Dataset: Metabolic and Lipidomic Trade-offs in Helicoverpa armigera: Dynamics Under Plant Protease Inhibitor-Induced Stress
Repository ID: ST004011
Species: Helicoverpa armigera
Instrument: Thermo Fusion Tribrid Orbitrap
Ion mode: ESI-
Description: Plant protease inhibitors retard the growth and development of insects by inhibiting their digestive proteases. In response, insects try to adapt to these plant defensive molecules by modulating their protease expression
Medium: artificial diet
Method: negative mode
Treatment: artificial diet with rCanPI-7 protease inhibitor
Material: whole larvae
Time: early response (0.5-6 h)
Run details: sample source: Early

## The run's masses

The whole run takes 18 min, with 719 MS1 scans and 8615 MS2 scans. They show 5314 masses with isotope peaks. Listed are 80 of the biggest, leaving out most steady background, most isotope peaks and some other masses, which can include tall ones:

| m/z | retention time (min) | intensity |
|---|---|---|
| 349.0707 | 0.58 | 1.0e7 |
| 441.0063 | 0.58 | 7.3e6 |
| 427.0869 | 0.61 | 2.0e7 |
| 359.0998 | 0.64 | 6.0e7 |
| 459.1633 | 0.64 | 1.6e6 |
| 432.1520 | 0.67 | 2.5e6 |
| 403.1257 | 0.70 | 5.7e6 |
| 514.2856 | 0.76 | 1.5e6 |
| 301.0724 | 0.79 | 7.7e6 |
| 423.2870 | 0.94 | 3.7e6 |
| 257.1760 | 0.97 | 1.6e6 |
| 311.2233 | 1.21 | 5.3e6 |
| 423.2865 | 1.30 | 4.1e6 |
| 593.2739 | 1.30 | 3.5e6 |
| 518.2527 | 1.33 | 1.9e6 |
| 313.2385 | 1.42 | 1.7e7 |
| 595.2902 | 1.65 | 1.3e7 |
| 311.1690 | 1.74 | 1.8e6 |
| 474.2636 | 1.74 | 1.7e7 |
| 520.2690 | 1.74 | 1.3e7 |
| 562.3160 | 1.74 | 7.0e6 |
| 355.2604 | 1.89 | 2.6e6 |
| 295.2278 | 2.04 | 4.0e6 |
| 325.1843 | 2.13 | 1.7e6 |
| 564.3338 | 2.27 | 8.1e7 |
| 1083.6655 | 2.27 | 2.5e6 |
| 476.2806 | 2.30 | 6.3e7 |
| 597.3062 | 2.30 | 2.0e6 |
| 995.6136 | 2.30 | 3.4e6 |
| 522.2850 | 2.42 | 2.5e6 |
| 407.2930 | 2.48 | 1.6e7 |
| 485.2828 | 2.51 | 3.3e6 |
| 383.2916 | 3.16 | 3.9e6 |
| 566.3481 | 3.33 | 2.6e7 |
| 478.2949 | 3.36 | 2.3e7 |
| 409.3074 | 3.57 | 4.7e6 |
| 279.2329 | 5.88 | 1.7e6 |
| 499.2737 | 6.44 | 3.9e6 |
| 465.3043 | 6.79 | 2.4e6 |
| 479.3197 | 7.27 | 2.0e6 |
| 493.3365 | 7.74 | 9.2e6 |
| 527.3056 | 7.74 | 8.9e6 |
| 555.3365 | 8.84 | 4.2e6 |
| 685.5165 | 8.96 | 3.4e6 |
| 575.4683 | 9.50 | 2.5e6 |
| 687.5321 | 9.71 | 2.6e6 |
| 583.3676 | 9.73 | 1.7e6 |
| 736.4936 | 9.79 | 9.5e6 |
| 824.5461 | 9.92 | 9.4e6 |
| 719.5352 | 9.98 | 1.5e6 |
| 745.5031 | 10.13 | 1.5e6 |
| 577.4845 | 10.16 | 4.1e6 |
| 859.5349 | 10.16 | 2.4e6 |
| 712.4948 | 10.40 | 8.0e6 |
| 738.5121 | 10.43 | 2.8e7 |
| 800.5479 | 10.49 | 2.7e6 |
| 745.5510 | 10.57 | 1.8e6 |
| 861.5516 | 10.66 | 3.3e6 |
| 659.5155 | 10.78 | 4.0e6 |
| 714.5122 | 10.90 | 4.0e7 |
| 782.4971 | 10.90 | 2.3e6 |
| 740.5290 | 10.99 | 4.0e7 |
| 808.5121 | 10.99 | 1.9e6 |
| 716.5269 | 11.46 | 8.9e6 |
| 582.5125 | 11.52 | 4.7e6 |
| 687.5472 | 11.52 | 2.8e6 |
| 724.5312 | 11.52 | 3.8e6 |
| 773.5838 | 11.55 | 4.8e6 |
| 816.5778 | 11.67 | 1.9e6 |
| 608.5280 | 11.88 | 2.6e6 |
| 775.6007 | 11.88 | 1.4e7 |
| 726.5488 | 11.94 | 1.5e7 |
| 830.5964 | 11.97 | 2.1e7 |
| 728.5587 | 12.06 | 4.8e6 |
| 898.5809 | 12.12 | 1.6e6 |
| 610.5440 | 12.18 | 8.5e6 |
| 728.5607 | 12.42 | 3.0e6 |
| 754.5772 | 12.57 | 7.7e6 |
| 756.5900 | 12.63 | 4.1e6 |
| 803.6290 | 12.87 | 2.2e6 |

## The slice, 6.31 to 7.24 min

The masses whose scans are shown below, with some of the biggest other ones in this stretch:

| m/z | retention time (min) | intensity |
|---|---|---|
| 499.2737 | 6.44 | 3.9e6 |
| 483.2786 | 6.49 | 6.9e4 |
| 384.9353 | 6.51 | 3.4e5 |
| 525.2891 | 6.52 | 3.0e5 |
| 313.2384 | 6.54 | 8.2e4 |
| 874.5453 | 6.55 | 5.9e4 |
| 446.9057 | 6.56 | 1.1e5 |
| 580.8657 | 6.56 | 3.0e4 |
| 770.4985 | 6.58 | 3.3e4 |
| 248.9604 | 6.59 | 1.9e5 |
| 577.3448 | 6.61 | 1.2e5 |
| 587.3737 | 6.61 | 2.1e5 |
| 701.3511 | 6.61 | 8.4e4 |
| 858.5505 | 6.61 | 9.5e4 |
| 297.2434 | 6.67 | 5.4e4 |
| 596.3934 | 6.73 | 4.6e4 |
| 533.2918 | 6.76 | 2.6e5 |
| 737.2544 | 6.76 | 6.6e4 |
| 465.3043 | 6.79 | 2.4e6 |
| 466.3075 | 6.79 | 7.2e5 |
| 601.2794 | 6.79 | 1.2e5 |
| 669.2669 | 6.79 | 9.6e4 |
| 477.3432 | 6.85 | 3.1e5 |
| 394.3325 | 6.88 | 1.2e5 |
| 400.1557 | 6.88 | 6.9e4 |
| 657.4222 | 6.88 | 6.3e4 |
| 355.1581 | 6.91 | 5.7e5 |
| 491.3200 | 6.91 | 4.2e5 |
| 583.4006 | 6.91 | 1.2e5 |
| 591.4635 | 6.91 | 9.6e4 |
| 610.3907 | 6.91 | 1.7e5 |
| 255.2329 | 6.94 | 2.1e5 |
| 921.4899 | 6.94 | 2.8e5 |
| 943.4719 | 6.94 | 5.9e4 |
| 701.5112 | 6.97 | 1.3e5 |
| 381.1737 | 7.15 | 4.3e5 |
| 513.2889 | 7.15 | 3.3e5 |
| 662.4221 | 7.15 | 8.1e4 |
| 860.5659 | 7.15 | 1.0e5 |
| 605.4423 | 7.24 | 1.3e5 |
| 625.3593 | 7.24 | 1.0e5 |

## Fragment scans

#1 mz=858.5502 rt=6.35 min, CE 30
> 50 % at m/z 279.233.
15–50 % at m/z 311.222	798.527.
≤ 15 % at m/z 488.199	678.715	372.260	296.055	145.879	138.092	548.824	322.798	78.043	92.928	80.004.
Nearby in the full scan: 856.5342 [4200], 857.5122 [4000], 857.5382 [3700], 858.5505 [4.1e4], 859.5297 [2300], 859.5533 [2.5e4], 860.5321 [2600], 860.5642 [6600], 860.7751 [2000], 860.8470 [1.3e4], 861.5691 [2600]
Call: Losses from the precursor: C2H4O2 to 798.527. Peaks explained: 311.222 C18H31O4-, 279.233 C18H31O2-. Tentatively the lipid PC 36:4;O2 (C44H80NO10P, [M+HCOO]-).

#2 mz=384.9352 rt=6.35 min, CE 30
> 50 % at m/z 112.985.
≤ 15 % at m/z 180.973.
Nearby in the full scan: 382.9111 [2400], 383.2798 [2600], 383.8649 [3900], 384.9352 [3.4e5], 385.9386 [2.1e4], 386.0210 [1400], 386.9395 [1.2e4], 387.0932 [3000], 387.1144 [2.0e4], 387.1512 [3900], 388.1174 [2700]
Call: Reads as salt cluster ion (C6O6F9Na2-).

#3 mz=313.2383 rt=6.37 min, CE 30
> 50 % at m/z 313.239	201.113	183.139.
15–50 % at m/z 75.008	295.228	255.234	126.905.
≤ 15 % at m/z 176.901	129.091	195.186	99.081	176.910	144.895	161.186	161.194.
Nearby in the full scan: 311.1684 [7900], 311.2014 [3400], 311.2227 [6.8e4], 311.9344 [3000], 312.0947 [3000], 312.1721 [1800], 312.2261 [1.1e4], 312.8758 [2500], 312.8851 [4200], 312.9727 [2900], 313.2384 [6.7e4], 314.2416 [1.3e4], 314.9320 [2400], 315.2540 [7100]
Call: Losses from the precursor: H2O to 295.228. Assigned ions: 201.113 C10H17O4-, 183.139 C11H19O2-, 75.008 C2H3O3-. C18H33O4-; most likely C18H34O4 as [M-H]-. No structure assigned.

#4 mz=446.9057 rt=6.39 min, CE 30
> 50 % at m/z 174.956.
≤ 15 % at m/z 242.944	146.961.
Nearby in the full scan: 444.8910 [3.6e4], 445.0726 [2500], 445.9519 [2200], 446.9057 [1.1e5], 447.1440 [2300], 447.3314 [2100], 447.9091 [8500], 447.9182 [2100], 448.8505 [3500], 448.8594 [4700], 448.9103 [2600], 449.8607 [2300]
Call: Likely inorganic or metal-containing ion. A better scan would help confirm this.

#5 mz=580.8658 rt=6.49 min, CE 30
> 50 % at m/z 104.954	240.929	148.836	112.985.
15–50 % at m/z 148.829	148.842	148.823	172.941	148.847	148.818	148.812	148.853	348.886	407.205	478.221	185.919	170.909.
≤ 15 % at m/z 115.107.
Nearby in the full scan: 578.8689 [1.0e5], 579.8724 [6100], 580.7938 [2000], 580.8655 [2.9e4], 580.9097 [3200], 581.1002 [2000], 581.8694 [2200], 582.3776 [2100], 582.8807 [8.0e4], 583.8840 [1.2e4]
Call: Likely inorganic or metal-containing ion.

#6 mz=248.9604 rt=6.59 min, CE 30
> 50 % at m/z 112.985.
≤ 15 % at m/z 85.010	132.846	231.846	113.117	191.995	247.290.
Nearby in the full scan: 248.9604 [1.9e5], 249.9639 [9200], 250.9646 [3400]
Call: Likely inorganic or metal-containing ion.

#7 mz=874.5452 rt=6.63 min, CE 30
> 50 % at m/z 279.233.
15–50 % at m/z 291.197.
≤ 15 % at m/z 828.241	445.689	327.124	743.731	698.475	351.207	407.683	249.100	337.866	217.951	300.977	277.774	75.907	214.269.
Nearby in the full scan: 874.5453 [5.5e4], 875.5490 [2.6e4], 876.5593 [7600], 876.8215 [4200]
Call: Assigned ions: 327.124 C19H19O5-, 291.197 C18H27O3-, 279.233 C18H31O2-. Tentative composition C45H81NO13P-.

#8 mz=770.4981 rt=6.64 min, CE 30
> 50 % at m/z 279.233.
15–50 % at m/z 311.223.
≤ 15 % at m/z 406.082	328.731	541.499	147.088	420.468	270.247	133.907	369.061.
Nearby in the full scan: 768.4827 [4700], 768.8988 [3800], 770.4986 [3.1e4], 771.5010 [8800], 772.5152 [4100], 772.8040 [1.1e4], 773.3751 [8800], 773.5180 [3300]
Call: C41H73NO10P-; most likely C41H74NO10P as [M-H]-. No structure assigned.

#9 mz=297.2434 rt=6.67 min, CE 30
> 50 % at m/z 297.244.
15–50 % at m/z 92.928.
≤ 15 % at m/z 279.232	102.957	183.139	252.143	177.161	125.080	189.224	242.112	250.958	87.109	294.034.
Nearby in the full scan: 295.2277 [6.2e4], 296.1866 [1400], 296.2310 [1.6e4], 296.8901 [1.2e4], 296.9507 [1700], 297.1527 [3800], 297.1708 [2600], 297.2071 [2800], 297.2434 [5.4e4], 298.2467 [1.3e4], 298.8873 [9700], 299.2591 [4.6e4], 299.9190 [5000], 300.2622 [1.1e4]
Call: Losses from the precursor: H2O to 279.232. Ion formula C18H33O3-; adduct and structure open.

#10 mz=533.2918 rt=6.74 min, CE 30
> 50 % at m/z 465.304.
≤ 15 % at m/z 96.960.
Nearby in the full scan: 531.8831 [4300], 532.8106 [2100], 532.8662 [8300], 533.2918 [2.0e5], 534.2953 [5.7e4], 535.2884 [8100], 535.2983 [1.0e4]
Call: C28H46NaO6S-; most likely C27H46O4S as [M-H+HCOONa]-. No structure assigned. Likely class: Steroids and steroid derivatives. This ion alone may not settle the call.

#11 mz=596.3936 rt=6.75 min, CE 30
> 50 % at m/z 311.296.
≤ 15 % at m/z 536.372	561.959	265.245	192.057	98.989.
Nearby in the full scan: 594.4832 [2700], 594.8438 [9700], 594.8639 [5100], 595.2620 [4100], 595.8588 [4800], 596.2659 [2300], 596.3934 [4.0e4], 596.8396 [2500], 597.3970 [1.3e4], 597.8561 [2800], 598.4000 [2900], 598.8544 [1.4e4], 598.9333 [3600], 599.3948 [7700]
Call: Level 3: LPC 20:0 | C28H58NO7P | [M+HCOO]-.

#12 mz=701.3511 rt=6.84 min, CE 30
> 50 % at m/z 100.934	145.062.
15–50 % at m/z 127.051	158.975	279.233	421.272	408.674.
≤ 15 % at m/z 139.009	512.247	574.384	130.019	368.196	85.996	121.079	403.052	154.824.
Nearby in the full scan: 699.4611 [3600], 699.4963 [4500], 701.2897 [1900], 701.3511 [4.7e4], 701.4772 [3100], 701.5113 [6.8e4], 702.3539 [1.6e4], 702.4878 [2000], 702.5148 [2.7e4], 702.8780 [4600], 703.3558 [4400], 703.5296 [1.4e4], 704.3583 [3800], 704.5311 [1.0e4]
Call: No confident formula. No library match. The spectrum may be mixed.

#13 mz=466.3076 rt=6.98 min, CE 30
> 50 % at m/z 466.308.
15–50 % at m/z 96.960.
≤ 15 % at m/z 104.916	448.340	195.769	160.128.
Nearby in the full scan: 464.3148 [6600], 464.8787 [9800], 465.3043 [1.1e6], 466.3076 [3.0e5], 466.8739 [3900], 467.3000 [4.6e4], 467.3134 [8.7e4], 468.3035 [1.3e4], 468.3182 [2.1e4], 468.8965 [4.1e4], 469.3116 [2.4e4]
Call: C27H45O4S-; most likely C27H46O4S as [M-H]-. No structure assigned. Likely class: Steroids and steroid derivatives. The selected precursor is its M+1 isotope peak.

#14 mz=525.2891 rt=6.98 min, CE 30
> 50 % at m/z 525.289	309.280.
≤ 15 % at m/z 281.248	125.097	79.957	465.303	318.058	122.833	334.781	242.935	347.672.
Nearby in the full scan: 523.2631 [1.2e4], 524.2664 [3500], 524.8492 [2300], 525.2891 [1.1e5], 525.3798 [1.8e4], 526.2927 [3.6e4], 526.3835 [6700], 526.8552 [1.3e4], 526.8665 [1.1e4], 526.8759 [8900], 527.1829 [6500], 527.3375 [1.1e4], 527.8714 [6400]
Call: Tentative formulas, best first: C28H45O7S-, score 0.61; C31H41O7-, score 0.09. If right, neutral C28H46O7S, [M-H]-. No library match.

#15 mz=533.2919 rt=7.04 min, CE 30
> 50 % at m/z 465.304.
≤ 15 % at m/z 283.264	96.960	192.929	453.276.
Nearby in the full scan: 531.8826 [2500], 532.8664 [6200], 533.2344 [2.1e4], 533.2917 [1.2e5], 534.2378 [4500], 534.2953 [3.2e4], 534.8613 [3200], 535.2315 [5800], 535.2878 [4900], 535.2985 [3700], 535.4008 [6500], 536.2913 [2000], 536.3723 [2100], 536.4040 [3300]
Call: Tentative composition C28H46NaO6S-. This ion alone may not settle the call.

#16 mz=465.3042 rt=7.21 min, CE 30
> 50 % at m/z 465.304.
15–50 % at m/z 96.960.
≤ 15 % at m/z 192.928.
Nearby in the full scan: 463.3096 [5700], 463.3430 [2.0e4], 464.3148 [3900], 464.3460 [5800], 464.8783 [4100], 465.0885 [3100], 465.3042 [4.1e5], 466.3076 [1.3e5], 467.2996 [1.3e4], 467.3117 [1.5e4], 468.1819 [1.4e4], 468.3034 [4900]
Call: This mass peaks at the same time as that of scan 10, and together they fit one molecule, C27H46O4S, as [M-H+HCOONa]- there and [M-H]- here. [M-H]- of C27H46O4S; probably cholesterol sulfate, CC(C)CCCC(C)C1CCC2C3CC=C4CC(OS(=O)(=O)O)CCC4(C)C3CCC12C or a near isomer. Likely class: Steroids and steroid derivatives.
Ranked candidates for C27H46O4S [M-H]-: cholesterol sulfate, CC(C)CCCC(C)C1CCC2C3CC=C4CC(OS(=O)(=O)O)CCC4(C)C3CCC12C: 0.39; CC(CCC(C)(C)C)C1CCC2C3CC=C4CC(OS(=O)(=O)O)CCC4(C)C3CCC12C: 0.06; something else: 0.55

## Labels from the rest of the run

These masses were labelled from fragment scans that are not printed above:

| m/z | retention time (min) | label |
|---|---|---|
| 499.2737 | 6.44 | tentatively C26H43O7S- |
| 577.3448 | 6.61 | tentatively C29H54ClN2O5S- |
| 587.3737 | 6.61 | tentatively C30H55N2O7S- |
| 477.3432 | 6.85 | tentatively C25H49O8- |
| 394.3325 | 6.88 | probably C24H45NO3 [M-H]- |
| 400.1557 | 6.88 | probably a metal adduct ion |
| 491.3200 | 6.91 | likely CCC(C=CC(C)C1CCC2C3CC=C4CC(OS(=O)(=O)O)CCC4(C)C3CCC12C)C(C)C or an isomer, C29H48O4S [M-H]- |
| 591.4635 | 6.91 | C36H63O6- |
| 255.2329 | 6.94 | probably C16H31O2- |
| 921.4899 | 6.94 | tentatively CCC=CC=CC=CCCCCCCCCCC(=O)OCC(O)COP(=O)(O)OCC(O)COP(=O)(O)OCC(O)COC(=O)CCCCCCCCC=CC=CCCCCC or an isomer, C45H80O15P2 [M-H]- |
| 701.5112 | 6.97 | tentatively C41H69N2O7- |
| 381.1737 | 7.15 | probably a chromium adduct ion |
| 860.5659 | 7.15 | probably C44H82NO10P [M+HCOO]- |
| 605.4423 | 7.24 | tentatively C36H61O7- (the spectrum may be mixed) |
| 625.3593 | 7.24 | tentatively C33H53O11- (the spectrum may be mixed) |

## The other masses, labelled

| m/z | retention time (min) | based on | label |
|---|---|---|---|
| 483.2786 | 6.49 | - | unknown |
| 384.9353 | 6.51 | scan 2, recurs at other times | probably a salt cluster ion (perhaps background, or a peak's tail) |
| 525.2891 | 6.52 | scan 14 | unknown |
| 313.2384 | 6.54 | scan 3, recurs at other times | probably C18H34O4 [M-H]- (perhaps background, or a peak's tail) |
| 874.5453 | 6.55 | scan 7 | tentatively C45H81NO13P- |
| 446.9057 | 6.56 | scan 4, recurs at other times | probably an inorganic or metal-containing ion (perhaps background, or a peak's tail) |
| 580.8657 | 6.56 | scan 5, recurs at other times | probably an inorganic or metal-containing ion (perhaps background, or a peak's tail) |
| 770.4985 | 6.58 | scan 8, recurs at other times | probably C41H74NO10P [M-H]- (perhaps background, or a peak's tail) |
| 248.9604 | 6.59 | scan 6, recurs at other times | probably an inorganic or metal-containing ion (perhaps background, or a peak's tail) |
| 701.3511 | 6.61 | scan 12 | unknown |
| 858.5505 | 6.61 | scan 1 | tentatively PC 36:4;O2, C44H80NO10P [M+HCOO]- |
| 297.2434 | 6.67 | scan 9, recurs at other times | probably C18H33O3- (perhaps background, or a peak's tail) |
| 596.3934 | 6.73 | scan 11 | LPC 20:0, C28H58NO7P [M+HCOO]- |
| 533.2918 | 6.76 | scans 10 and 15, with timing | probably [M-H+HCOONa]- of the molecule that gives 465.3043 (likely cholesterol sulfate or an isomer) |
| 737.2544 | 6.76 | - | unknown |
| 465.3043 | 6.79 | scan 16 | likely cholesterol sulfate or an isomer, C27H46O4S [M-H]- |
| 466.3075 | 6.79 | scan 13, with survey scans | probably an isotope peak of 465.3043 |
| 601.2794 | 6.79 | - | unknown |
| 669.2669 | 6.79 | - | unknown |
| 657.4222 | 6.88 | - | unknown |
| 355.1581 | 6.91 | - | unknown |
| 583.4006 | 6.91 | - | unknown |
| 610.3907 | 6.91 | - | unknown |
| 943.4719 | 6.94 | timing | probably [M+Na-2H]- of the molecule that gives 921.4899 (C45H80O15P2) |
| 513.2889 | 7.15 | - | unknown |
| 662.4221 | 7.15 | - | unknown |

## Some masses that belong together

- At 6.79 min, 2 masses probably come from one molecule, likely cholesterol sulfate or an isomer (C27H46O4S): 465.3043 [M-H]- and 533.2918 [M-H+HCOONa]-.
- At 6.94 min, 2 masses probably come from one molecule, tentatively CCC=CC=CC=CCCCCCCCCCC(=O)OCC(O)COP(=O)(O)OCC(O)COP(=O)(O)OCC(O)COC(=O)CCCCCCCCC=CC=CCCCCC or an isomer (C45H80O15P2): 921.4899 [M-H]- and 943.4719 [M+Na-2H]-.